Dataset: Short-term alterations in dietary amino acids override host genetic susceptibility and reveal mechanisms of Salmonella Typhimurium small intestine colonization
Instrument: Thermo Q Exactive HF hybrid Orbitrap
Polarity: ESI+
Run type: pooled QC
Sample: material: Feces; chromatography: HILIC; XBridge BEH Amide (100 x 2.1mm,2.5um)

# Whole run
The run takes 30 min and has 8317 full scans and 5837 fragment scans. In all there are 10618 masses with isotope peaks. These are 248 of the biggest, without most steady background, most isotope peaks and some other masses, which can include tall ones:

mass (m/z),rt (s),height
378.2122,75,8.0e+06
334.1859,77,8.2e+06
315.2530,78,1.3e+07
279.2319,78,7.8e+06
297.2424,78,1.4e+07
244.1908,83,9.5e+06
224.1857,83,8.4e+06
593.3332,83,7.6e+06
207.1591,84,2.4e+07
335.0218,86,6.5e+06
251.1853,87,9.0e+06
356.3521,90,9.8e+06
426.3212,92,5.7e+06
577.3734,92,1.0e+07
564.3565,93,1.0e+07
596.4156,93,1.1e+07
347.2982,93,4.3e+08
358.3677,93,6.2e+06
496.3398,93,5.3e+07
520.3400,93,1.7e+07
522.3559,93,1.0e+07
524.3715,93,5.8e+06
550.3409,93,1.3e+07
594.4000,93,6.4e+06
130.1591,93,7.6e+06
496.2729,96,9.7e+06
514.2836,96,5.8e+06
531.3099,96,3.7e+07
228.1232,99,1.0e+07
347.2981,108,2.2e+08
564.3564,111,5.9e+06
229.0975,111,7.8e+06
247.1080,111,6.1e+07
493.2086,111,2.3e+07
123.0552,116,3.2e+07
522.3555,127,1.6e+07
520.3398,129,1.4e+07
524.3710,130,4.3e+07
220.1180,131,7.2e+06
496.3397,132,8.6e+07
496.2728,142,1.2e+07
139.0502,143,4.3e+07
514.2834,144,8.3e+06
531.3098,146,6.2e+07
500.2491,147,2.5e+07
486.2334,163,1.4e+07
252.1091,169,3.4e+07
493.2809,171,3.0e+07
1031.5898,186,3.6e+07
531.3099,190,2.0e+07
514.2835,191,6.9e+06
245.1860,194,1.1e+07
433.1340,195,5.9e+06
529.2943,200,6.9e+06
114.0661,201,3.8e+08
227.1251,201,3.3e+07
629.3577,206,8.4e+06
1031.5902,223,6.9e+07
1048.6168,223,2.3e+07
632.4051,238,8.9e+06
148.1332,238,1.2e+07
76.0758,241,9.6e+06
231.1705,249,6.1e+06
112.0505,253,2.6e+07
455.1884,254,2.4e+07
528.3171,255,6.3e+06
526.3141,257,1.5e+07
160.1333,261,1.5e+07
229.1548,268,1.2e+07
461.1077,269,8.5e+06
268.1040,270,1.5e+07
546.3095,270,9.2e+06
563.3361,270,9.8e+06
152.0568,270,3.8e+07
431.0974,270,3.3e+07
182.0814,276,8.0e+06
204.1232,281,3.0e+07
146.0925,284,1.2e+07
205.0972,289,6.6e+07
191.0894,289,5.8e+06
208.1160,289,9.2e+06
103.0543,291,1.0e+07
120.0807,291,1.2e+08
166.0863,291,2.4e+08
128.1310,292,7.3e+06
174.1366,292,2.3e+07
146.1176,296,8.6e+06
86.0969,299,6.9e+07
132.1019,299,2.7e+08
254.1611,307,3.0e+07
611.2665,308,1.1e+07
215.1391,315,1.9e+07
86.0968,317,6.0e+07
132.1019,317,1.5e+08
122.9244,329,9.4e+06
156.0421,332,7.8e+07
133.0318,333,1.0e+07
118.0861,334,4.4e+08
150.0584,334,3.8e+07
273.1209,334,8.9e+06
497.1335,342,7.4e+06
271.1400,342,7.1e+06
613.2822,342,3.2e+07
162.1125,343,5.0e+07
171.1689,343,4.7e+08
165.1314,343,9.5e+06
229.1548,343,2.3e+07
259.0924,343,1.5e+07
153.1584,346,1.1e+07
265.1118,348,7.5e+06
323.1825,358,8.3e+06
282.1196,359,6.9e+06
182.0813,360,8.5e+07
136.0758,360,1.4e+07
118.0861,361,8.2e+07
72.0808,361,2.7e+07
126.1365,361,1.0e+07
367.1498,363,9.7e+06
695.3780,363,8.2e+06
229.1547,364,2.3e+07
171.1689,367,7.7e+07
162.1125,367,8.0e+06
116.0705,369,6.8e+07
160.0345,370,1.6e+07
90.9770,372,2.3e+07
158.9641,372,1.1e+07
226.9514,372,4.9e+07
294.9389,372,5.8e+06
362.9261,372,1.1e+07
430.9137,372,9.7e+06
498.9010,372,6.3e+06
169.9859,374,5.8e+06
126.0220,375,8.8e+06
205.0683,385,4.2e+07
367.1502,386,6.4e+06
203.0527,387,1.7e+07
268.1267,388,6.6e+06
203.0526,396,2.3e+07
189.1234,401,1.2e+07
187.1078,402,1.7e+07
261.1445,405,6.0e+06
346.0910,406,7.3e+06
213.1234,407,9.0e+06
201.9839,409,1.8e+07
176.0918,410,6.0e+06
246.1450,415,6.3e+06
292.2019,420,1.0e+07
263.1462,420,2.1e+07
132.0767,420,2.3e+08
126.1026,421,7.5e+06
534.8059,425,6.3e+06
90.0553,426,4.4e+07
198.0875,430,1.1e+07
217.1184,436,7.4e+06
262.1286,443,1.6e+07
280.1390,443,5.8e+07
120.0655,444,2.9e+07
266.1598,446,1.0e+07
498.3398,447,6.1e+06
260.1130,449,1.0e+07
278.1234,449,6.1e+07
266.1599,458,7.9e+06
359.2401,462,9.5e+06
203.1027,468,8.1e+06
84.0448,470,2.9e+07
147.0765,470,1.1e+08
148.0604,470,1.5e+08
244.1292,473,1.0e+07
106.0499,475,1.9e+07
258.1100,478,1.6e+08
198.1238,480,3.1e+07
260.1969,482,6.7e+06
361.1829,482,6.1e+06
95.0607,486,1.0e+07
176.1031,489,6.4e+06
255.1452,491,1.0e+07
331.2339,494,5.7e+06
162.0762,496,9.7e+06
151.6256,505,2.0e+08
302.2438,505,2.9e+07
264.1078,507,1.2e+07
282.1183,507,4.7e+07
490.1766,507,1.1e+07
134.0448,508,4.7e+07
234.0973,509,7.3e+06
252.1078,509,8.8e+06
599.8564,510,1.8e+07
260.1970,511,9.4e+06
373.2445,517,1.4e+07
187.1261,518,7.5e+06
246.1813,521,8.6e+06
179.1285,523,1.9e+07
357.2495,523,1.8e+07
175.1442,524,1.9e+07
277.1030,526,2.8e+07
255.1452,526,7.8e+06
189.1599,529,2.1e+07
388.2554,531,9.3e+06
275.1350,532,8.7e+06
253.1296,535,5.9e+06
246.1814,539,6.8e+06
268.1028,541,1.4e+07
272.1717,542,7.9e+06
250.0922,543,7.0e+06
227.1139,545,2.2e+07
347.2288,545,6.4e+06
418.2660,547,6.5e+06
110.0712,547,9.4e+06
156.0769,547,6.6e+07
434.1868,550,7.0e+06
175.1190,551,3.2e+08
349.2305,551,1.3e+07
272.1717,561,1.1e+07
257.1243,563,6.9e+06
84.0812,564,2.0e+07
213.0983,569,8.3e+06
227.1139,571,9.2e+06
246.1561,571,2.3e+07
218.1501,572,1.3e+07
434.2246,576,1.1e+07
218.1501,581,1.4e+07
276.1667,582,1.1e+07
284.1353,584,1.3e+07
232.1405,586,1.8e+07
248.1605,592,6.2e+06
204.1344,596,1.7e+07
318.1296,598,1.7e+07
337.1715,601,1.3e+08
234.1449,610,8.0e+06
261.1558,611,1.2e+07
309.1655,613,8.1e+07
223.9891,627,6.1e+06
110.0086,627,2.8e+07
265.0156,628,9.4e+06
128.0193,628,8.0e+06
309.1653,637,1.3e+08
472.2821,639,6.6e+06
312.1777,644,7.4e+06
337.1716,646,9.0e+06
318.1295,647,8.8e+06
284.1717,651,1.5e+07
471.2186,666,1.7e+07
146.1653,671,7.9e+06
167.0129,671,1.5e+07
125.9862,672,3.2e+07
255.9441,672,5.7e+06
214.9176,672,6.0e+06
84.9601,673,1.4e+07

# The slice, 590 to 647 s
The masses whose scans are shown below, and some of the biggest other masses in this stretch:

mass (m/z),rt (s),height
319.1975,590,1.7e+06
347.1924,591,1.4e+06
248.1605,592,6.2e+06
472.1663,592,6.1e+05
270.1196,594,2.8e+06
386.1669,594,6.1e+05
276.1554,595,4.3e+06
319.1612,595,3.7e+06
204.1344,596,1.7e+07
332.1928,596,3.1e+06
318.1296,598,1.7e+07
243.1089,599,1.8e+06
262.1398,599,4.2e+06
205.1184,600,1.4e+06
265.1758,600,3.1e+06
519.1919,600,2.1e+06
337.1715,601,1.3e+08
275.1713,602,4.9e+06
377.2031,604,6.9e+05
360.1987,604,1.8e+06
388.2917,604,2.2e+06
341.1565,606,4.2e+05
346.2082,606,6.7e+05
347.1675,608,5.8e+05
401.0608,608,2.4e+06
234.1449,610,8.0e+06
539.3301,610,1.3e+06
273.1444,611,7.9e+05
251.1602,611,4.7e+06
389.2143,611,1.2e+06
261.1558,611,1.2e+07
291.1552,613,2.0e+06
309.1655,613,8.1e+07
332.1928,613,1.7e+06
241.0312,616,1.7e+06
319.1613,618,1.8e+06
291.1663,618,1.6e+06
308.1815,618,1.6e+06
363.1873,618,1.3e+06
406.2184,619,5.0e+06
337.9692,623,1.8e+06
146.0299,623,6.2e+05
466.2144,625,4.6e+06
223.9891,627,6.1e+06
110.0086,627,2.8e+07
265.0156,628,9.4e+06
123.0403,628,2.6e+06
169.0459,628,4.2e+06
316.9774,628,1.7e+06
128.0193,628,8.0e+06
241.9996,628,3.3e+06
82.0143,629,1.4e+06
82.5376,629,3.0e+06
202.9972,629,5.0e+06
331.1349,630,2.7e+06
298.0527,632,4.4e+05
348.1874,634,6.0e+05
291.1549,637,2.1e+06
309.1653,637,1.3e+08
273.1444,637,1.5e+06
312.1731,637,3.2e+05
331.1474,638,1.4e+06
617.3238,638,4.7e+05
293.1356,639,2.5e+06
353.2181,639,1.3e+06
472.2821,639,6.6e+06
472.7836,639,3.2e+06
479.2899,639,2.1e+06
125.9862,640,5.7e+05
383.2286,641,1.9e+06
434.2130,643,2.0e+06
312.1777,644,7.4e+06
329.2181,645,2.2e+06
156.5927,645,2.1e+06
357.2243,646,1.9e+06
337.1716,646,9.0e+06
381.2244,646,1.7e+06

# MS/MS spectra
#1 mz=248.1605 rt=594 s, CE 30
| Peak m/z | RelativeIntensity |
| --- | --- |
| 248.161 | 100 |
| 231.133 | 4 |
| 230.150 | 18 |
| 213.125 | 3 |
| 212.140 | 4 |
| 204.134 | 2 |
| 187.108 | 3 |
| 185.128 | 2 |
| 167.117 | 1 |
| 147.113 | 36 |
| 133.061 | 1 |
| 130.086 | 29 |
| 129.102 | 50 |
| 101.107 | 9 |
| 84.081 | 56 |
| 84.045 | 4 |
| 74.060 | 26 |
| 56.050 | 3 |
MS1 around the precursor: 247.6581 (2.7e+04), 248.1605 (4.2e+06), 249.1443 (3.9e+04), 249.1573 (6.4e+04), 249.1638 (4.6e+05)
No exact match. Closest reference: Alpha-Aspartyl-lysine, NCCCCC(NC(=O)C(N)CC(=O)O)C(=O)O ([M+H]+ 262.1397), shifted by -13.9793 (+H2 -O). So [M+H]+ of C10H21N3O4. The link is tentative.
Fragment ions: 74.060: C3H8NO+ | 84.081: C5H10N+ | 101.107: C5H13N2+ | 129.102: C6H13N2O+ | 130.086: C6H12NO2+ | 147.113: C6H15N2O2+ | 212.140: C10H18N3O2+ loss of 2 H2O | 230.150: C10H20N3O3+ loss of H2O | 248.161: precursor

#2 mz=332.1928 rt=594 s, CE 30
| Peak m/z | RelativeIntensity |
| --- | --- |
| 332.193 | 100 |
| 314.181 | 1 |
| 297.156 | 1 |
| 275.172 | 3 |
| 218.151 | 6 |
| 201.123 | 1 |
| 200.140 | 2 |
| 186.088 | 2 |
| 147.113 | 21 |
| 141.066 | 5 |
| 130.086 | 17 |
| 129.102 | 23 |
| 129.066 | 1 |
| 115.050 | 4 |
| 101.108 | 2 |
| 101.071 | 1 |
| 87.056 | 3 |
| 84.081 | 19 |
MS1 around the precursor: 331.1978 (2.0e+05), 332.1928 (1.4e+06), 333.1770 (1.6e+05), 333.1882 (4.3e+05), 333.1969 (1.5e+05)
C13H26N5O5+; most likely C13H25N5O5 as [M+H]+. No structure assigned. Class: Polypeptides.
Fragment ions: 84.081: C5H10N+ | 87.056: C3H7N2O+ | 101.071: C4H9N2O+ | 101.108: C5H13N2+ | 115.050: C4H7N2O2+ | 129.102: C6H13N2O+ | 130.086: C6H12NO2+ | 141.066: C6H9N2O2+ | 147.113: C6H15N2O2+ | 186.088: C7H12N3O3+ | 200.140: C9H18N3O2+ | 201.123: C9H17N2O3+ | 218.151: C9H20N3O3+ | 275.172: C11H23N4O4+ loss of C2H3NO | 297.156: C13H21N4O4+ loss of H2O + NH3 | 332.193: precursor
Candidates for C13H25N5O5 [M+H]+, with the chance of each: asparagylalanyllysine, CC(NC(=O)C(N)CC(N)=O)C(=O)NC(CCCCN)C(=O)O 0.24 | CC(NC(=O)CNC(=O)CN)C(=O)NC(CCCCN)C(=O)O (in silico) 0.03 | none of these 0.73

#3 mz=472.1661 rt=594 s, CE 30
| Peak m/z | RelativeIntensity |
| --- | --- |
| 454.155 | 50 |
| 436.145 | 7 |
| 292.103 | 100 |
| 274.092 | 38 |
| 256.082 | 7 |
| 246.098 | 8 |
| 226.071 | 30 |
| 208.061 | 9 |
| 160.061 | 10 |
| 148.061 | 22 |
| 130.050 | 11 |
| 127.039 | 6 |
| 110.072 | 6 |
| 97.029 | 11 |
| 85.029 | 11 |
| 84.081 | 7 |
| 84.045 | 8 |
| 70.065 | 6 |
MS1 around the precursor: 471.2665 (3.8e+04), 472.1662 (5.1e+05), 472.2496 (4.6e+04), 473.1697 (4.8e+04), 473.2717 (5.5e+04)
C17H30NO14+; most likely C17H29NO14 as [M+H]+. No structure assigned.
Fragment ions: 70.065: C4H8N+ | 84.045: C4H6NO+ | 84.081: C5H10N+ | 85.029: C4H5O2+ | 97.029: C5H5O2+ | 127.039: C6H7O3+ | 130.050: C5H8NO3+ | 148.061: C5H10NO4+ | 160.061: C6H10NO4+ | 208.061: C10H10NO4+ | 226.071: C10H12NO5+ | 246.098: C10H16NO6+ | 256.082: C11H14NO6+ | 274.092: C11H16NO7+ | 292.103: C11H18NO8+ | 436.145: C17H26NO12+ loss of 2 H2O | 454.155: C17H28NO13+ loss of H2O
Candidates for C17H29NO14 [M+H]+, with the chance of each: O=C(O)CCC(NCC1(O)OCC(O)C(OC2OC(CO)C(O)C(O)C2O)C1O)C(=O)O 0.14 | O=C(O)CCC(NCC1(O)OC(CO)C(OC2OC(CO)C(O)C(O)C2O)C1O)C(=O)O (in silico) 0.05 | none of these 0.81

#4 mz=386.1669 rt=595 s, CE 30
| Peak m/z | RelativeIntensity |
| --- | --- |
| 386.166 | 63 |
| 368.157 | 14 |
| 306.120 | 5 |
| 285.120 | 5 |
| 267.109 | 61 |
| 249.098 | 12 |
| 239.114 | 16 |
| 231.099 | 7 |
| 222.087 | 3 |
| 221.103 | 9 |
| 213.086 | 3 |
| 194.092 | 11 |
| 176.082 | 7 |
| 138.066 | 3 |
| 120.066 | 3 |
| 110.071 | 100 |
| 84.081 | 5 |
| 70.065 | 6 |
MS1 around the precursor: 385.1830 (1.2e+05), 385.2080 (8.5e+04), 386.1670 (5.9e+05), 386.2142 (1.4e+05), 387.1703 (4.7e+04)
C15H24N5O7+; most likely C15H23N5O7 as [M+H]+. No structure assigned. Class: Polypeptides.
Fragment ions: 70.065: C4H8N+ | 84.081: C5H10N+ | 110.071: C5H8N3+ | 176.082: C9H10N3O+ | 194.092: C9H12N3O2+ | 231.099: C9H15N2O5+ | 267.109: C11H15N4O4+ | 285.120: C11H17N4O5+ | 306.120: C13H16N5O4+ | 368.157: C15H22N5O6+ loss of H2O | 386.166: precursor
Candidates for C15H23N5O7 [M+H]+, with the chance of each: CC(O)C(NC(=O)C(CCC(=O)O)NC(=O)C(N)Cc1cnc[nH]1)C(=O)O 0.48 | none of these 0.52

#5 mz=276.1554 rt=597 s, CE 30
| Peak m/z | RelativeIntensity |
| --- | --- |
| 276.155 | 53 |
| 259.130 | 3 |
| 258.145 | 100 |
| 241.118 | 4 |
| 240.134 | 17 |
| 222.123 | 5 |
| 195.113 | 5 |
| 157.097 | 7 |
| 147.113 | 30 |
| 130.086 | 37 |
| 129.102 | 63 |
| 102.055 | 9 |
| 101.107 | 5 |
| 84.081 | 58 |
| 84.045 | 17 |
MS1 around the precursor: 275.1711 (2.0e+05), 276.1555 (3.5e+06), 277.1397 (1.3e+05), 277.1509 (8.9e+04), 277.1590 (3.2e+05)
C11H22N3O5+; most likely C11H21N3O5 as [M+H]+. No structure assigned. Class: Carboxylic acids and derivatives.
Fragment ions: 84.045: C4H6NO+ | 84.081: C5H10N+ | 101.107: C5H13N2+ | 102.055: C4H8NO2+ | 129.102: C6H13N2O+ | 130.086: C6H12NO2+ | 147.113: C6H15N2O2+ | 157.097: C7H13N2O2+ | 195.113: C10H15N2O2+ | 240.134: C11H18N3O3+ loss of 2 H2O | 258.145: C11H20N3O4+ loss of H2O | 276.155: precursor
Candidates for C11H21N3O5 [M+H]+, with the chance of each: H-Glu-Lys-OH, NCCCCC(NC(=O)C(N)CCC(=O)O)C(=O)O 0.44 | gamma-Glutamyllysine, NCCCCC(NC(=O)CCC(N)C(=O)O)C(=O)O 0.20 | lysylglutamic acid, NCCCCC(N)C(=O)NC(CCC(=O)O)C(=O)O 0.11 | none of these 0.25

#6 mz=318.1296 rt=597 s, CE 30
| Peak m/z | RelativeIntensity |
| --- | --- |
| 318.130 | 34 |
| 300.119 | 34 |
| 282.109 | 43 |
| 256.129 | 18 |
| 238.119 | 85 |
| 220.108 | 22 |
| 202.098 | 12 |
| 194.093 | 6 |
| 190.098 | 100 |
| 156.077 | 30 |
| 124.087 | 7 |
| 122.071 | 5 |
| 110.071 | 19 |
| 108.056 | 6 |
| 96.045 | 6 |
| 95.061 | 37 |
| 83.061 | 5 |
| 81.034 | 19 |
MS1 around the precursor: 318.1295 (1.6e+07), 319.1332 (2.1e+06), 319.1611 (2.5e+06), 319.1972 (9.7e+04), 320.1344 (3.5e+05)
C12H20N3O7+; most likely C12H19N3O7 as [M+H]+. No structure assigned. Class: Carboxylic acids and derivatives.
Fragment ions: 81.034: C5H5O+ | 83.061: C4H7N2+ | 95.061: C5H7N2+ | 96.045: C5H6NO+ | 108.056: C5H6N3+ | 110.071: C5H8N3+ | 122.071: C6H8N3+ | 124.087: C6H10N3+ | 156.077: C6H10N3O2+ | 190.098: C10H12N3O+ | 194.093: C9H12N3O2+ | 202.098: C11H12N3O+ | 220.108: C11H14N3O2+ | 238.119: C11H16N3O3+ loss of CH4O4 | 256.129: C11H18N3O4+ loss of CH2O3 | 282.109: C12H16N3O5+ loss of 2 H2O | 300.119: C12H18N3O6+ loss of H2O | 318.130: precursor
Candidates for C12H19N3O7 [M+H]+, with the chance of each: <small>D</small>-Fructose-<small>L</small>-histidine, O=C(O)C(Cc1cnc[nH]1)NCC(=O)C(O)C(O)C(O)CO 0.20 | N-(1-Deoxy-1-fructosyl)histidine, O=C(O)C(Cc1c[nH]cn1)NCC1(O)OC(CO)C(O)C1O 0.12 | O=C(O)C(Cc1cnc[nH]1)NCC1(O)OCC(O)C(O)C1O 0.05 | none of these 0.63

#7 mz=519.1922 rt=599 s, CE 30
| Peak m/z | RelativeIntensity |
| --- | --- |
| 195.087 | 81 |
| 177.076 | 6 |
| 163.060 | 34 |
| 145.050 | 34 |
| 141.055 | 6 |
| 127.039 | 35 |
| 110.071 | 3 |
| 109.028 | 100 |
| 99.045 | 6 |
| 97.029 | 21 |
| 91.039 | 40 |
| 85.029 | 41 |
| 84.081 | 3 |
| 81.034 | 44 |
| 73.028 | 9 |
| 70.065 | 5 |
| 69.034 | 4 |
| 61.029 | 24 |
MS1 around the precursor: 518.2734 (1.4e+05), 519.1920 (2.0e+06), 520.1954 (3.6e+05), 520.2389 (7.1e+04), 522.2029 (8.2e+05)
C19H35O16+; most likely C19H34O16 as [M+H]+. No structure assigned. Class: Organooxygen compounds.
Fragment ions: 61.029: C2H5O2+ | 69.034: C4H5O+ | 73.028: C3H5O2+ | 81.034: C5H5O+ | 85.029: C4H5O2+ | 91.039: C3H7O3+ | 97.029: C5H5O2+ | 99.045: C5H7O2+ | 109.028: C6H5O2+ | 127.039: C6H7O3+ | 141.055: C7H9O3+ | 145.050: C6H9O4+ | 163.060: C6H11O5+ | 177.076: C7H13O5+ | 195.087: C7H15O6+

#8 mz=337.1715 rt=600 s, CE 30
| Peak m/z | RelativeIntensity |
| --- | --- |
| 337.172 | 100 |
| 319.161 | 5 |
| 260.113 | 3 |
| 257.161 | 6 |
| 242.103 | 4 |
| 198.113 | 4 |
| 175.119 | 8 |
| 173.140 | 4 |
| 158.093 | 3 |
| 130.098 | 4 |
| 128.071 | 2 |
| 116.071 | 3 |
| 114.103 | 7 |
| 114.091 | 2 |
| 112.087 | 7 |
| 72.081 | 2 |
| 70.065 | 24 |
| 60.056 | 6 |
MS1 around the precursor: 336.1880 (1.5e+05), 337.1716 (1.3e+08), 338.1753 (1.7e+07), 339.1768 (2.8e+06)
The ion is C12H25N4O7+.
Fragment ions: 70.065: C4H8N+ | 72.081: C4H10N+ | 112.087: C5H10N3+ | 114.103: C5H12N3+ | 116.071: C5H10NO2+ | 128.071: C6H10NO2+ | 130.098: C5H12N3O+ | 158.093: C6H12N3O2+ | 173.140: C7H17N4O+ | 175.119: C6H15N4O2+ | 198.113: C10H16NO3+ | 242.103: C11H16NO5+ | 257.161: C11H21N4O3+ loss of CH4O4 | 260.113: C11H18NO6+ loss of CH7N3O | 319.161: C12H23N4O6+ loss of H2O | 337.172: precursor

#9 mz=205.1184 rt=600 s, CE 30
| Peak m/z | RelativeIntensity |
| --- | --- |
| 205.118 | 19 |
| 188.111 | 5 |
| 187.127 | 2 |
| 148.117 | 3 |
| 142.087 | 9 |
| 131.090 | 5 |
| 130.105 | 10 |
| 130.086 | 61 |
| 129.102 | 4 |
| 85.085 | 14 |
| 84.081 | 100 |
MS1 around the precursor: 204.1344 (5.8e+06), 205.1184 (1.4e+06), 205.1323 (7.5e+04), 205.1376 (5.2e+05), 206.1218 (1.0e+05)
C8H17N2O4+; most likely C8H16N2O4 as [M+H]+. No structure assigned. Class: Carboxylic acids and derivatives.
Fragment ions: 84.081: C5H10N+ | 129.102: C6H13N2O+ loss of C2H4O3 | 130.086: C6H12NO2+ loss of C2H5NO2 | 142.087: C7H12NO2+ loss of CH5NO2 | 205.118: precursor
Candidates for C8H16N2O4 [M+H]+, with the chance of each: CML - carboxymethyl lysine, NC(CCCCNCC(=O)O)C(=O)O 0.27 | none of these 0.73

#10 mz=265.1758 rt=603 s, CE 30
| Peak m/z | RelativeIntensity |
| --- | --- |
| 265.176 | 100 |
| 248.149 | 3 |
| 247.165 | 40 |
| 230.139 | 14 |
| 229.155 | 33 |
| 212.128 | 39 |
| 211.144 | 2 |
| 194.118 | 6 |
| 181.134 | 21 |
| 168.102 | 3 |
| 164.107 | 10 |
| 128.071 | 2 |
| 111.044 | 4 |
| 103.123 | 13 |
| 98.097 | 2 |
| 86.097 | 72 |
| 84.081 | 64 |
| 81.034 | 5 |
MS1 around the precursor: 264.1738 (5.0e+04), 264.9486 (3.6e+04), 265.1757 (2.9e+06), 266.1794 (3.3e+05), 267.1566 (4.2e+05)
C11H25N2O5+; most likely C11H24N2O5 as [M+H]+. No structure assigned. Class: Organooxygen compounds.
Fragment ions: 81.034: C5H5O+ | 84.081: C5H10N+ | 86.097: C5H12N+ | 103.123: C5H15N2+ | 111.044: C6H7O2+ | 164.107: C10H14NO+ | 168.102: C9H14NO2+ | 181.134: C10H17N2O+ | 194.118: C11H16NO2+ | 212.128: C11H18NO3+ loss of 2 H2O + NH3 | 229.155: C11H21N2O3+ loss of 2 H2O | 230.139: C11H20NO4+ loss of H2O + NH3 | 247.165: C11H23N2O4+ loss of H2O | 248.149: C11H22NO5+ loss of NH3 | 265.176: precursor
Candidates for C11H24N2O5 [M+H]+, with the chance of each: NCCCCCNCC(=O)C(O)C(O)C(O)CO (in silico) 0.13 | NCCCCCNC(C=O)C(O)C(O)C(O)CO (in silico) 0.03 | none of these 0.84

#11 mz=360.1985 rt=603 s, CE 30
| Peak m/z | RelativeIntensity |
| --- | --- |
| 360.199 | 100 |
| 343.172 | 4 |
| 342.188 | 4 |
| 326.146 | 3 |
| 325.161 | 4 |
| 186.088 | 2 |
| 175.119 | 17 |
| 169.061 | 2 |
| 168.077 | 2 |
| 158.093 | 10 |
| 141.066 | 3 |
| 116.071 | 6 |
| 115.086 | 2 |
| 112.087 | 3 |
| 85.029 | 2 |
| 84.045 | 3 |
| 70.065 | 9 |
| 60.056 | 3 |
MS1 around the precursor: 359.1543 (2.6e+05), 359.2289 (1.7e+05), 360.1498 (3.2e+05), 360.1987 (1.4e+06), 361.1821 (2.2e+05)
C13H26N7O5+; most likely C13H25N7O5 as [M+H]+. No structure assigned. Class: Polypeptides.
Fragment ions: 70.065: C4H8N+ | 84.045: C4H6NO+ | 85.029: C4H5O2+ | 112.087: C5H10N3+ | 115.086: C5H11N2O+ | 116.071: C5H10NO2+ | 141.066: C6H9N2O2+ | 158.093: C6H12N3O2+ | 168.077: C7H10N3O2+ | 169.061: C7H9N2O3+ | 175.119: C6H15N4O2+ | 186.088: C7H12N3O3+ | 325.161: C13H21N6O4+ loss of H2O + NH3 | 342.188: C13H24N7O4+ loss of H2O | 343.172: C13H23N6O5+ loss of NH3 | 360.199: precursor

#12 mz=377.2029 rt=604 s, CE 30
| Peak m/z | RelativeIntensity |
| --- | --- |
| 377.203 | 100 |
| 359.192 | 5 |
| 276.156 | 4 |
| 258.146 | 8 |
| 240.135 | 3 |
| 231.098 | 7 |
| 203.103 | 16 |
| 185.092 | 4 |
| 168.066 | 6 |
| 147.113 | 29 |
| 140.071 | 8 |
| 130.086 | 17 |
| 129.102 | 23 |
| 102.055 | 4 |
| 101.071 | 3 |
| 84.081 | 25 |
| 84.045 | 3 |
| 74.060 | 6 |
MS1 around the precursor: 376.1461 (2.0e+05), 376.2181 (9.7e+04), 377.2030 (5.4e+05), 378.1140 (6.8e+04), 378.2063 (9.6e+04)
C15H29N4O7+; most likely C15H28N4O7 as [M+H]+. No structure assigned. Class: Polypeptides.
Fragment ions: 74.060: C3H8NO+ | 84.045: C4H6NO+ | 84.081: C5H10N+ | 101.071: C4H9N2O+ | 102.055: C4H8NO2+ | 129.102: C6H13N2O+ | 130.086: C6H12NO2+ | 140.071: C7H10NO2+ | 147.113: C6H15N2O2+ | 168.066: C8H10NO3+ | 185.092: C8H13N2O3+ | 203.103: C8H15N2O4+ | 231.098: C9H15N2O5+ | 240.135: C11H18N3O3+ | 258.146: C11H20N3O4+ | 276.156: C11H22N3O5+ | 377.203: precursor
Candidates for C15H28N4O7 [M+H]+, with the chance of each: TEK, CC(O)C(N)C(=O)NC(CCC(=O)O)C(=O)NC(CCCCN)C(=O)O 0.47 | none of these 0.53

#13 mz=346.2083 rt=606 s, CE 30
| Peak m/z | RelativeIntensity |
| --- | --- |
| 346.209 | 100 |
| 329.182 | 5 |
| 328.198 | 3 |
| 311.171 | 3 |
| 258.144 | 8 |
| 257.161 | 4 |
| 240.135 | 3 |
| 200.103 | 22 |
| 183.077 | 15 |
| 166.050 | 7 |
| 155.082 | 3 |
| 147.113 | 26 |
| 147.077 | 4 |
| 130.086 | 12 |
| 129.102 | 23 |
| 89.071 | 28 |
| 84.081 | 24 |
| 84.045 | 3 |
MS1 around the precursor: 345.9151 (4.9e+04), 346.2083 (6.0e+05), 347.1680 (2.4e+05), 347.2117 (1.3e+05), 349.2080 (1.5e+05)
C14H28N5O5+; most likely C14H27N5O5 as [M+H]+. No structure assigned.
Fragment ions: 84.045: C4H6NO+ | 84.081: C5H10N+ | 89.071: C3H9N2O+ | 129.102: C6H13N2O+ | 130.086: C6H12NO2+ | 147.077: C5H11N2O3+ | 147.113: C6H15N2O2+ | 155.082: C7H11N2O2+ | 166.050: C8H8NO3+ | 183.077: C8H11N2O3+ | 200.103: C8H14N3O3+ | 240.135: C11H18N3O3+ | 257.161: C11H21N4O3+ loss of C3H7NO2 | 258.144: C11H20N3O4+ loss of C3H8N2O | 311.171: C14H23N4O4+ loss of H2O + NH3 | 328.198: C14H26N5O4+ loss of H2O | 329.182: C14H25N4O5+ loss of NH3 | 346.209: precursor
Candidates for C14H27N5O5 [M+H]+, with the chance of each: alanylglutaminyllysine, CC(N)C(=O)NC(CCC(N)=O)C(=O)NC(CCCCN)C(=O)O 0.44 | none of these 0.56

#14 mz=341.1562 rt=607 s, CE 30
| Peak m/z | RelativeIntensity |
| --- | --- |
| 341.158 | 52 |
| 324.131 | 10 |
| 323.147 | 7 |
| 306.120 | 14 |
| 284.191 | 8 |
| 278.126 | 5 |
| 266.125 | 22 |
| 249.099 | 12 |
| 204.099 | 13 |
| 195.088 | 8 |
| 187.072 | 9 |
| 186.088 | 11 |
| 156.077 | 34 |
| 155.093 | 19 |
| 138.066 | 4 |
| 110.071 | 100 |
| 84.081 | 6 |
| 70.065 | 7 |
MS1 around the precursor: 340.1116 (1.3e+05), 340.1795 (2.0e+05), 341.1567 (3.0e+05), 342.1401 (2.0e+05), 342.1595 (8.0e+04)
C13H21N6O5+; most likely C13H20N6O5 as [M+H]+. No structure assigned. Class: Polypeptides.
Fragment ions: 70.065: C4H8N+ | 84.081: C5H10N+ | 110.071: C5H8N3+ | 138.066: C6H8N3O+ | 155.093: C6H11N4O+ | 156.077: C6H10N3O2+ | 186.088: C7H12N3O3+ | 195.088: C8H11N4O2+ | 204.099: C7H14N3O4+ | 249.099: C11H13N4O3+ loss of C2H8N2O2 | 266.125: C11H16N5O3+ loss of C2H5NO2 | 278.126: C12H16N5O3+ loss of CH5NO2 | 306.120: C13H16N5O4+ loss of H2O + NH3 | 323.147: C13H19N6O4+ loss of H2O | 324.131: C13H18N5O5+ loss of NH3 | 341.158: precursor
Candidates for C13H20N6O5 [M+H]+, with the chance of each: NC(=O)CCC(NC(=O)C(N)Cc1cnc[nH]1)C(=O)NCC(=O)O 0.46 | none of these 0.54

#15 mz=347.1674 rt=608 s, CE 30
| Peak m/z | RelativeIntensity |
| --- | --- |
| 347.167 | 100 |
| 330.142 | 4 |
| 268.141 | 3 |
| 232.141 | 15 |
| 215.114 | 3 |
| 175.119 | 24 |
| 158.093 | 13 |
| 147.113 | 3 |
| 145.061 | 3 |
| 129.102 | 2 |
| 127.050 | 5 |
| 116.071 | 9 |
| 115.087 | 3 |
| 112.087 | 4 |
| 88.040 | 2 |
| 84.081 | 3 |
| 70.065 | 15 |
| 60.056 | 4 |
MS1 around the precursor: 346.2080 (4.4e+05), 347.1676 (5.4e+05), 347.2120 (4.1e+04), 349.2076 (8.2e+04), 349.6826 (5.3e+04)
C12H23N6O6+; most likely C12H22N6O6 as [M+H]+. No structure assigned. Class: Polypeptides.
Fragment ions: 70.065: C4H8N+ | 84.081: C5H10N+ | 88.040: C3H6NO2+ | 112.087: C5H10N3+ | 115.087: C5H11N2O+ | 116.071: C5H10NO2+ | 127.050: C5H7N2O2+ | 129.102: C6H13N2O+ | 145.061: C5H9N2O3+ | 147.113: C6H15N2O2+ | 158.093: C6H12N3O2+ | 175.119: C6H15N4O2+ | 215.114: C8H15N4O3+ | 232.141: C8H18N5O3+ | 268.141: C11H18N5O3+ loss of CH5NO3 | 347.167: precursor
Candidates for C12H22N6O6 [M+H]+, with the chance of each: Asp-Gly-Arg, NC(N)=NCCCC(NC(=O)CNC(=O)C(N)CC(=O)O)C(=O)O 0.17 | none of these 0.83

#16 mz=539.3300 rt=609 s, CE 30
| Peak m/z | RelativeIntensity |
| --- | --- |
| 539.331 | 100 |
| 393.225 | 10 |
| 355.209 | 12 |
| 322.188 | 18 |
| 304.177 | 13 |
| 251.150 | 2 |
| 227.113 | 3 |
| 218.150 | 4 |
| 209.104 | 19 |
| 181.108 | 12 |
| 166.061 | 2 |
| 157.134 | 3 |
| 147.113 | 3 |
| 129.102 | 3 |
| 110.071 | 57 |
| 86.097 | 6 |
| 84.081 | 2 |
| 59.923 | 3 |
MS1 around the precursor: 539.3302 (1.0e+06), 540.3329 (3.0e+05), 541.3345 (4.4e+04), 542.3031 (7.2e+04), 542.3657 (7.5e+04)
C24H43N8O6+; most likely C24H42N8O6 as [M+H]+. No structure assigned. Class: Polypeptides.
Fragment ions: 84.081: C5H10N+ | 86.097: C5H12N+ | 110.071: C5H8N3+ | 129.102: C6H13N2O+ | 147.113: C6H15N2O2+ | 157.134: C8H17N2O+ | 166.061: C7H8N3O2+ | 181.108: C8H13N4O+ | 209.104: C9H13N4O2+ | 218.150: C9H20N3O3+ | 227.113: C9H15N4O3+ | 251.150: C12H19N4O2+ | 304.177: C15H22N5O2+ | 322.188: C15H24N5O3+ | 355.209: C15H27N6O4+ | 393.225: C18H29N6O4+ | 539.331: precursor

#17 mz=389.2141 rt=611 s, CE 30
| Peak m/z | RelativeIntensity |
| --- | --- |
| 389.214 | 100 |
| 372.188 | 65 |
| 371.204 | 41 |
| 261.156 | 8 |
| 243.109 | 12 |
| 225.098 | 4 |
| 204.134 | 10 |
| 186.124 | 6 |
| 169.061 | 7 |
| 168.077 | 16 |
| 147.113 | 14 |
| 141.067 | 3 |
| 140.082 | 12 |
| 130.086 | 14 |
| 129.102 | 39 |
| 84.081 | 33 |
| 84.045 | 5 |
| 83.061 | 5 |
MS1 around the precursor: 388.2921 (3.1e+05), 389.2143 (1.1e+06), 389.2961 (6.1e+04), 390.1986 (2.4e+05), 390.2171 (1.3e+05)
C15H29N6O6+; most likely C15H28N6O6 as [M+H]+. No structure assigned. Class: Polypeptides.
Fragment ions: 83.061: C4H7N2+ | 84.045: C4H6NO+ | 84.081: C5H10N+ | 129.102: C6H13N2O+ | 130.086: C6H12NO2+ | 140.082: C6H10N3O+ | 141.067: C6H9N2O2+ | 147.113: C6H15N2O2+ | 168.077: C7H10N3O2+ | 169.061: C7H9N2O3+ | 186.124: C8H16N3O2+ | 204.134: C8H18N3O3+ | 225.098: C9H13N4O3+ | 243.109: C9H15N4O4+ | 261.156: C10H21N4O4+ | 371.204: C15H27N6O5+ loss of H2O | 372.188: C15H26N5O6+ loss of NH3 | 389.214: precursor
Candidates for C15H28N6O6 [M+H]+, with the chance of each: NCCCCC(NC(=O)CNC(=O)CNC(=O)C(N)CCC(N)=O)C(=O)O (in silico) 0.20 | none of these 0.80

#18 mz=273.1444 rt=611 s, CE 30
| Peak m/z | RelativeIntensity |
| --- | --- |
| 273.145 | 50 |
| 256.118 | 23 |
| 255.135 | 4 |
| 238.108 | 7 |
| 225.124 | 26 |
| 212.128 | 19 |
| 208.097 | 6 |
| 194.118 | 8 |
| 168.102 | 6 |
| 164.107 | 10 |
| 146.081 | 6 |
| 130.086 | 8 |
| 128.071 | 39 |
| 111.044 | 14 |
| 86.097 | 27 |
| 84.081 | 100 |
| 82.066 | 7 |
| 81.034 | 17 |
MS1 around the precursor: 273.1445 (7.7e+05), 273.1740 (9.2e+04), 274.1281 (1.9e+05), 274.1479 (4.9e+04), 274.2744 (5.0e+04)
The ion is C12H21N2O5+. Class: Carboxylic acids and derivatives.
Fragment ions: 81.034: C5H5O+ | 82.066: C5H8N+ | 84.081: C5H10N+ | 86.097: C5H12N+ | 111.044: C6H7O2+ | 128.071: C6H10NO2+ | 130.086: C6H12NO2+ | 146.081: C6H12NO3+ | 164.107: C10H14NO+ | 168.102: C9H14NO2+ | 194.118: C11H16NO2+ loss of CH5NO3 | 208.097: C11H14NO3+ | 212.128: C11H18NO3+ loss of CH3NO2 | 225.124: C11H17N2O3+ loss of CH4O2 | 238.108: C12H16NO4+ loss of H2O + NH3 | 255.135: C12H19N2O4+ loss of H2O | 256.118: C12H18NO5+ loss of NH3 | 273.145: precursor

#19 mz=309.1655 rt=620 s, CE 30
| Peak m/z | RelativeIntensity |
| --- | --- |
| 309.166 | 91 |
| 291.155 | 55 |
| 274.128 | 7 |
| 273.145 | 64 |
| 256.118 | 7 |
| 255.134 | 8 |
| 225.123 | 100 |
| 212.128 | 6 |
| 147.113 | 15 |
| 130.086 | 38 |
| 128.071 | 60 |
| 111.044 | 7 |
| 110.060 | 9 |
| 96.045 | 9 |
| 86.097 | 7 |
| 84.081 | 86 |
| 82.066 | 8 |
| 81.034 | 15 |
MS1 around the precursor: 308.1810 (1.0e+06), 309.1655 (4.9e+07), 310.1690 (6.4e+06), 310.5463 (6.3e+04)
[M+H]+ of fructosyl-lysine (C12H24N2O7); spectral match. NC(CCCCNCC(=O)C(O)C(O)C(O)CO)C(=O)O.
Fragment ions: 81.034: C5H5O+ | 82.066: C5H8N+ | 84.081: C5H10N+ | 86.097: C5H12N+ | 96.045: C5H6NO+ | 110.060: C6H8NO+ | 111.044: C6H7O2+ | 128.071: C6H10NO2+ | 130.086: C6H12NO2+ (*CCCCC(N)C(=O)O) | 147.113: C6H15N2O2+ (*NCCCCC(N)C(=O)O) | 212.128: C11H18NO3+ | 225.123: C11H17N2O3+ | 255.134: C12H19N2O4+ loss of 3 H2O | 256.118: C12H18NO5+ loss of 2 H2O + NH3 | 273.145: C12H21N2O5+ loss of 2 H2O | 291.155: C12H23N2O6+ loss of H2O | 309.166: precursor

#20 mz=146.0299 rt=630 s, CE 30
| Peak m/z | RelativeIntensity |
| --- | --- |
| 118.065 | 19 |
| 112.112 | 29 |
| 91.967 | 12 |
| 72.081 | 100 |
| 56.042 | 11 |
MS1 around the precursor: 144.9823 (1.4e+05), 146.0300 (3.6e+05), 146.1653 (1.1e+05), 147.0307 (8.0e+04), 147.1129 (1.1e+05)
No annotation.

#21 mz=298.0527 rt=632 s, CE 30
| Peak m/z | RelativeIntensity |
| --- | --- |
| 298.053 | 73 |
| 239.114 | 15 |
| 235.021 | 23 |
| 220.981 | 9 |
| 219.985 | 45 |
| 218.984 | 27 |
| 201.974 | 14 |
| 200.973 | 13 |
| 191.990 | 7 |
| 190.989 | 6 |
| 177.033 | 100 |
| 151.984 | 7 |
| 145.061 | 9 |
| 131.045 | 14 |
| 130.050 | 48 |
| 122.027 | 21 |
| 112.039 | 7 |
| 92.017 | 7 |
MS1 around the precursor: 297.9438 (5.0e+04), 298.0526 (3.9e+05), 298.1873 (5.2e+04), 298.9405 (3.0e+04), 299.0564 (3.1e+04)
Likely Cystinylglycine, NC(CSSCC(N)C(=O)NCC(=O)O)C(=O)O or a close isomer (C8H15N3O5S2, [M+H]+). Class: Carboxylic acids and derivatives.
Fragment ions: 92.017: C2H6NOS+ | 112.039: C5H6NO2+ | 122.027: C3H8NO2S+ | 130.050: C5H8NO3+ | 131.045: C4H7N2O3+ | 145.061: C5H9N2O3+ | 151.984: C3H6NO2S2+ | 177.033: C5H9N2O3S+ | 191.990: C4H6N3O2S2+ | 201.974: C5H4N3O2S2+ | 219.985: C5H6N3O3S2+ | 235.021: C7H11N2O3S2+ loss of CH5NO2 | 298.053: precursor

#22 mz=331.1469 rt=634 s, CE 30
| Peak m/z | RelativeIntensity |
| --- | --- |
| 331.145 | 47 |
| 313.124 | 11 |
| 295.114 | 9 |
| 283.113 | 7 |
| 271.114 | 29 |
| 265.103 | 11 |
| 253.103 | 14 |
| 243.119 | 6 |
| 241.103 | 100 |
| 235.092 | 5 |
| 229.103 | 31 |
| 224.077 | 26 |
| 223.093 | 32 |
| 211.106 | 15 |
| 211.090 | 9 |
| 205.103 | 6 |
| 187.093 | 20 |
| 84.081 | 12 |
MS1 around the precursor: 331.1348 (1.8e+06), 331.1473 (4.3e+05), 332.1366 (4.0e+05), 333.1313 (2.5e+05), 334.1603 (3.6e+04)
Tentatively fructosyl-lysine, NC(CCCCNCC(=O)C(O)C(O)C(O)CO)C(=O)O (C12H24N2O7, [M+Na]+). Class: Carboxylic acids and derivatives. This ion alone may not settle the call. The spectrum may be mixed.
Fragment ions: 84.081: C5H10N+ | 211.106: C8H16N2NaO3+ | 223.093: C7H15N2O6+ | 224.077: C7H14NO7+ | 229.103: C6H17N2O7+ | 235.092: C8H15N2O6+ loss of C4H9NaO | 241.103: C7H17N2O7+ loss of C5H7Na | 243.119: C7H19N2O7+ loss of C5H5Na | 253.103: C8H17N2O7+ loss of C4H7Na | 265.103: C9H17N2O7+ loss of C3H7Na | 331.145: precursor

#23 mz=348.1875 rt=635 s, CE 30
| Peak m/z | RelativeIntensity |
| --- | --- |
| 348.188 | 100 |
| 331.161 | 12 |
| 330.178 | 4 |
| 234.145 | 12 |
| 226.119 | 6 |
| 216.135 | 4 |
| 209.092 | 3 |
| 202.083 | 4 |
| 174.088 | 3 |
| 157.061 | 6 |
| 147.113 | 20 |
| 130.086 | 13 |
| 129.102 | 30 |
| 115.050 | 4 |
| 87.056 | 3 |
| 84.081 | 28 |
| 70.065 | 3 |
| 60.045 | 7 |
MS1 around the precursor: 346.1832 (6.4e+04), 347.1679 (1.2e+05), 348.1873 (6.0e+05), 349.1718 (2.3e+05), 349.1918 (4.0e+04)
C13H26N5O6+; most likely C13H25N5O6 as [M+H]+. No structure assigned.
Fragment ions: 60.045: C2H6NO+ | 70.065: C4H8N+ | 84.081: C5H10N+ | 87.056: C3H7N2O+ | 115.050: C4H7N2O2+ | 129.102: C6H13N2O+ | 130.086: C6H12NO2+ | 147.113: C6H15N2O2+ | 157.061: C6H9N2O3+ | 174.088: C6H12N3O3+ | 202.083: C7H12N3O4+ | 209.092: C10H13N2O3+ | 216.135: C9H18N3O3+ | 226.119: C10H16N3O3+ | 234.145: C9H20N3O4+ | 330.178: C13H24N5O5+ loss of H2O | 331.161: C13H23N4O6+ loss of NH3 | 348.188: precursor
Candidates for C13H25N5O6 [M+H]+, with the chance of each: asparagylseryllysine, NCCCCC(NC(=O)C(CO)NC(=O)C(N)CC(N)=O)C(=O)O 0.08 | Ser-Asn-Lys, NCCCCC(NC(=O)C(CC(N)=O)NC(=O)C(N)CO)C(=O)O 0.05 | none of these 0.87

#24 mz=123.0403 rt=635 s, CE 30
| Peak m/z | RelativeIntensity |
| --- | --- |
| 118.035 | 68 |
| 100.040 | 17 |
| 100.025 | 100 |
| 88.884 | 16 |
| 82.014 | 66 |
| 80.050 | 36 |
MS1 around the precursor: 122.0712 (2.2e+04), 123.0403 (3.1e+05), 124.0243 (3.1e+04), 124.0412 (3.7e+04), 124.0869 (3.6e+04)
Likely magnesium adduct ion: MgC4H7N2O+.

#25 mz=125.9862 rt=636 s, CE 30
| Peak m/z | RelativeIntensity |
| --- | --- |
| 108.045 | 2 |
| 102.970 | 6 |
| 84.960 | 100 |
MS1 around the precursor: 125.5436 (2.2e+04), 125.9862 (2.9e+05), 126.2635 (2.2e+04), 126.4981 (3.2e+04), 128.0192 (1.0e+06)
Likely calcium adduct ion: CaC3H4NO2+.

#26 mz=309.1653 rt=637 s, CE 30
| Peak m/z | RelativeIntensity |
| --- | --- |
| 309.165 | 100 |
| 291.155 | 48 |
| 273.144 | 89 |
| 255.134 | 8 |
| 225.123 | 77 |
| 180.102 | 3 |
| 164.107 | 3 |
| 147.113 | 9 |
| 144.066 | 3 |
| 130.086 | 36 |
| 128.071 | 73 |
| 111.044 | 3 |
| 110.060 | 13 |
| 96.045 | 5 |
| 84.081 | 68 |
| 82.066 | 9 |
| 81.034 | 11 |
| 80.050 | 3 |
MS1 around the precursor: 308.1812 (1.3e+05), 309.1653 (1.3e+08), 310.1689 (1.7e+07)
Elutes with scan 22, and the two masses fit one molecule, C12H24N2O7, as [M+Na]+ there and [M+H]+ here. [M+H]+, C12H24N2O7, NC(CCCCNCC(=O)C(O)C(O)C(O)CO)C(=O)O, fructosyl-lysine [level 2] A positional isomer or stereoisomer could give the same spectrum.
Fragment ions: 80.050: C5H6N+ | 81.034: C5H5O+ | 82.066: C5H8N+ | 84.081: C5H10N+ | 96.045: C5H6NO+ | 110.060: C6H8NO+ | 111.044: C6H7O2+ | 128.071: C6H10NO2+ | 130.086: C6H12NO2+ (*CCCCC(N)C(=O)O) | 144.066: C6H10NO3+ | 147.113: C6H15N2O2+ (*NCCCCC(N)C(=O)O) | 164.107: C10H14NO+ | 180.102: C10H14NO2+ | 225.123: C11H17N2O3+ | 255.134: C12H19N2O4+ loss of 3 H2O | 273.144: C12H21N2O5+ loss of 2 H2O | 291.155: C12H23N2O6+ loss of H2O | 309.165: precursor

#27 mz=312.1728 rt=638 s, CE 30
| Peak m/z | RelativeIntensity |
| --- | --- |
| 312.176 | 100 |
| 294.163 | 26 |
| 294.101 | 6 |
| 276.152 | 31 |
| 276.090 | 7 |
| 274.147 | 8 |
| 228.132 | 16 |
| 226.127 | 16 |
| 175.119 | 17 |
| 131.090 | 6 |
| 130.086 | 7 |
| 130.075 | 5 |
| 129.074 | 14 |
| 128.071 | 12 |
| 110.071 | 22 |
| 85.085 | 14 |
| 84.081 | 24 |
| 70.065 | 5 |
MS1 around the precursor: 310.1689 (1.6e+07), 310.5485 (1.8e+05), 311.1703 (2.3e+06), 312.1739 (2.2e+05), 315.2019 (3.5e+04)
Mass differences fit H2O to 294.163, 2 H2O to 276.152. By mass alone: 130.086 C6H12NO2+, 128.071 C6H10NO2+, 110.071 C5H8N3+, 84.081 C5H10N+, 70.065 C4H8N+. Often a marker: 110.071 (histidine immonium), 84.081 (lysine or pipecolate immonium), 70.065 (proline immonium); isomers are possible.

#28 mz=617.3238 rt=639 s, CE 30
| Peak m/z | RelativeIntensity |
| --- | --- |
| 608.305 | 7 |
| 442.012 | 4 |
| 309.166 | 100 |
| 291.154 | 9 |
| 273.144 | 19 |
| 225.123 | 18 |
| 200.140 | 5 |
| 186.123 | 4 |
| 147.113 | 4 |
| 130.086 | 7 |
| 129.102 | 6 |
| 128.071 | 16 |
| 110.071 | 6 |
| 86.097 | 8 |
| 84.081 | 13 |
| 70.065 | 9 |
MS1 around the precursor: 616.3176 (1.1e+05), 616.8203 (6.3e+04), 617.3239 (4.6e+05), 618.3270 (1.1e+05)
Elutes with scan 26, and the two masses fit one molecule, C12H24N2O7, as [M+H]+ there and [2M+H]+ here. Tentatively fructosyl-lysine, NC(CCCCNCC(=O)C(O)C(O)C(O)CO)C(=O)O (C12H24N2O7, [2M+H]+). This ion alone may not settle the call.
Fragment ions: 70.065: C4H8N+ | 84.081: C5H10N+ | 86.097: C5H12N+ | 110.071: C5H8N3+ | 128.071: C6H10NO2+ | 129.102: C6H13N2O+ | 130.086: C6H12NO2+ | 147.113: C6H15N2O2+ | 186.123: C8H16N3O2+ | 200.140: C9H18N3O2+ | 225.123: C11H17N2O3+ | 273.144: C12H21N2O5+ | 309.166: C12H25N2O7+

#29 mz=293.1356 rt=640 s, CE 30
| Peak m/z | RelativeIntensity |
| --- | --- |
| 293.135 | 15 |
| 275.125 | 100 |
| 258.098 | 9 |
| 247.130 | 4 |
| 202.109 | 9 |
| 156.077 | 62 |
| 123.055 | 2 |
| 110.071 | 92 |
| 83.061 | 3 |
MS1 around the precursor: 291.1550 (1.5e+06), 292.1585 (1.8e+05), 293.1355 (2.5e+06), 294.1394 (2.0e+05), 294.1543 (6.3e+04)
Likely His-his, NC(Cc1c[nH]cn1)C(=O)NC(Cc1c[nH]cn1)C(=O)O or a close isomer (C12H16N6O3, [M+H]+). Class: Carboxylic acids and derivatives.
Fragment ions: 110.071: C5H8N3+ | 156.077: C6H10N3O2+ | 202.109: C10H12N5+ loss of C2H5NO3 | 247.130: C11H15N6O+ loss of CH2O2 | 258.098: C12H12N5O2+ loss of H2O + NH3 | 275.125: C12H15N6O2+ loss of H2O | 293.135: precursor

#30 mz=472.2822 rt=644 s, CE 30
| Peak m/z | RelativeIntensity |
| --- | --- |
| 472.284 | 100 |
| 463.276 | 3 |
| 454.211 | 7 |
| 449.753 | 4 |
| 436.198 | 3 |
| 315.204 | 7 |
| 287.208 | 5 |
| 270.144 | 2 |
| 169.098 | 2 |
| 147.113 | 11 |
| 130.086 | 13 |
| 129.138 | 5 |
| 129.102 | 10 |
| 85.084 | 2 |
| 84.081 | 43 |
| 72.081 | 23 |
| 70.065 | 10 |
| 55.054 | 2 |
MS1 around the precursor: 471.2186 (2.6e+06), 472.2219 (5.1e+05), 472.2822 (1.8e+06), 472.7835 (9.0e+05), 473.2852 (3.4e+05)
Reads as multiply charged ion. This ion alone may not settle the call.

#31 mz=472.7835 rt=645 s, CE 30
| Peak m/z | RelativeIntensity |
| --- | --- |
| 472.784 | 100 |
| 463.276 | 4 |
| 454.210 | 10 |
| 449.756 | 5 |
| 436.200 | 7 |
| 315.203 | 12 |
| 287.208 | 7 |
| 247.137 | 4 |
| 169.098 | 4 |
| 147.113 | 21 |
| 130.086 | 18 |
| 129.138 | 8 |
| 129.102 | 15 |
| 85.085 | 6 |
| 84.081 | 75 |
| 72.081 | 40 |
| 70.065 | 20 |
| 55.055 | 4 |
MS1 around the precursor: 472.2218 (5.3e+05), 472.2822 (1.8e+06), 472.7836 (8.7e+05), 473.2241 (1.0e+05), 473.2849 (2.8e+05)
By mass alone: 169.098 C8H13N2O2+, 147.113 C6H15N2O2+, 130.086 C6H12NO2+, 129.138 C7H17N2+, 129.102 C6H13N2O+, 84.081 C5H10N+, 72.081 C4H10N+, 70.065 C4H8N+, 55.055 C4H7+. Often a marker: 84.081 (lysine or pipecolate immonium), 70.065 (proline immonium); isomers are possible. The spectrum may be mixed.

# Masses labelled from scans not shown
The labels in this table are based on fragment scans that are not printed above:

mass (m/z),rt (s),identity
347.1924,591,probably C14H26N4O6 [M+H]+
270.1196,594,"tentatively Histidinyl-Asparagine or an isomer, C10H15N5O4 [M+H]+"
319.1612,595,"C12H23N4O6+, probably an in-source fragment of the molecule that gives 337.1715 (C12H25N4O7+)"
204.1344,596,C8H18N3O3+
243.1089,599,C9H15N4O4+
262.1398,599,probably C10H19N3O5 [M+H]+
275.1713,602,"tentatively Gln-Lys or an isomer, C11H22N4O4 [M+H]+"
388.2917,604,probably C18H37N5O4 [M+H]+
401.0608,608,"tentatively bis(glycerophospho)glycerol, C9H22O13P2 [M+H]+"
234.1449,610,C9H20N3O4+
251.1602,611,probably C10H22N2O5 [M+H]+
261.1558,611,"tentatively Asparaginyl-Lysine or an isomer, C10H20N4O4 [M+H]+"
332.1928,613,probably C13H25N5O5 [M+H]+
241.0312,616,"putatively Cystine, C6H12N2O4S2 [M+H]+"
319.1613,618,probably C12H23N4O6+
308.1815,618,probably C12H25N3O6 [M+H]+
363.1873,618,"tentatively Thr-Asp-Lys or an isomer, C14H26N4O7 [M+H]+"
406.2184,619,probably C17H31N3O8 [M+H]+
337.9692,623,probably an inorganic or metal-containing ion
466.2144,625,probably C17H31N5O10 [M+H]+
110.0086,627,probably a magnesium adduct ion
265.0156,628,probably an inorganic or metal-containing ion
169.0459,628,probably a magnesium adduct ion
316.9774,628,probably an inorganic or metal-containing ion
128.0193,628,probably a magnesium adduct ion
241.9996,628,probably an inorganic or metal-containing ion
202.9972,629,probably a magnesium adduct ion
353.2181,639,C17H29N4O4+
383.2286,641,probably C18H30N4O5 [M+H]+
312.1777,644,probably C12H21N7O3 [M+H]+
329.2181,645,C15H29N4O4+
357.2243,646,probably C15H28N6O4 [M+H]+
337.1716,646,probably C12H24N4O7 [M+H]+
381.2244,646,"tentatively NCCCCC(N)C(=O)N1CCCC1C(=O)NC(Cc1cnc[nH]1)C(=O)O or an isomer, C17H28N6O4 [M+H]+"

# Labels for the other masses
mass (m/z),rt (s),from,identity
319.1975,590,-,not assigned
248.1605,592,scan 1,probably C10H21N3O4 [M+H]+
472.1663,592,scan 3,probably C17H29NO14 [M+H]+
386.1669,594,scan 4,probably C15H23N5O7 [M+H]+
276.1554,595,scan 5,probably C11H21N3O5 [M+H]+
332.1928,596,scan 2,probably C13H25N5O5 [M+H]+
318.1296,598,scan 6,probably C12H19N3O7 [M+H]+
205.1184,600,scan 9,probably C8H16N2O4 [M+H]+
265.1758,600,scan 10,probably C11H24N2O5 [M+H]+
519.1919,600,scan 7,probably C19H34O16 [M+H]+
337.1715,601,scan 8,C12H25N4O7+
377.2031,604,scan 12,probably C15H28N4O7 [M+H]+
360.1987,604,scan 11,probably C13H25N7O5 [M+H]+
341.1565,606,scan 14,probably C13H20N6O5 [M+H]+
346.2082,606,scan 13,probably C14H27N5O5 [M+H]+
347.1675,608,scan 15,probably C12H22N6O6 [M+H]+
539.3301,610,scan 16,probably C24H42N8O6 [M+H]+
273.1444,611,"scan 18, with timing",probably [M+H-2H2O]+ of the molecule that gives 309.1655 (putatively fructosyl-lysine)
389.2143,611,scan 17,probably C15H28N6O6 [M+H]+
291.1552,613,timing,probably [M+H-H2O]+ of the molecule that gives 309.1655 (putatively fructosyl-lysine)
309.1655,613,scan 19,"putatively fructosyl-lysine, C12H24N2O7 [M+H]+"
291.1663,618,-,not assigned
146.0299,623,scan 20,not assigned
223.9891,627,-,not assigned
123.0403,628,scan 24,probably a magnesium adduct ion
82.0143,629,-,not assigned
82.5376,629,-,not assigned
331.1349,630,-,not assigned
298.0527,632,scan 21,"likely Cystinylglycine or an isomer, C8H15N3O5S2 [M+H]+"
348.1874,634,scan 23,probably C13H25N5O6 [M+H]+
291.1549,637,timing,probably [M+H-H2O]+ of the molecule that gives 309.1653 (putatively fructosyl-lysine)
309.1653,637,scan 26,"putatively fructosyl-lysine, C12H24N2O7 [M+H]+"
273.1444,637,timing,probably [M+H-2H2O]+ of the molecule that gives 309.1653 (putatively fructosyl-lysine)
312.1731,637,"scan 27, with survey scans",probably an isotope peak of 309.1653
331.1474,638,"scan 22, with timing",probably [M+Na]+ of the molecule that gives 309.1653 (putatively fructosyl-lysine)
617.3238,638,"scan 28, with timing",probably [2M+H]+ of the molecule that gives 309.1653 (putatively fructosyl-lysine)
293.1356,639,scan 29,"likely His-his or an isomer, C12H16N6O3 [M+H]+"
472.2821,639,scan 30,probably a multiply charged ion
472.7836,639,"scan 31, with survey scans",probably an isotope peak of 472.2821
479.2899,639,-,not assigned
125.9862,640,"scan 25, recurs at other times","probably a calcium adduct ion (perhaps background, or a peak's tail)"
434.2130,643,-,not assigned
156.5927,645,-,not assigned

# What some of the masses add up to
- At 613 s, 3 masses probably come from one molecule, putatively fructosyl-lysine (C12H24N2O7): 309.1655 [M+H]+, 291.1552 [M+H-H2O]+ and 273.1444 [M+H-2H2O]+.
- At 637 s, 5 masses probably come from one molecule, putatively fructosyl-lysine (C12H24N2O7): 309.1653 [M+H]+, 331.1474 [M+Na]+, 291.1549 [M+H-H2O]+, 273.1444 [M+H-2H2O]+ and 617.3238 [2M+H]+.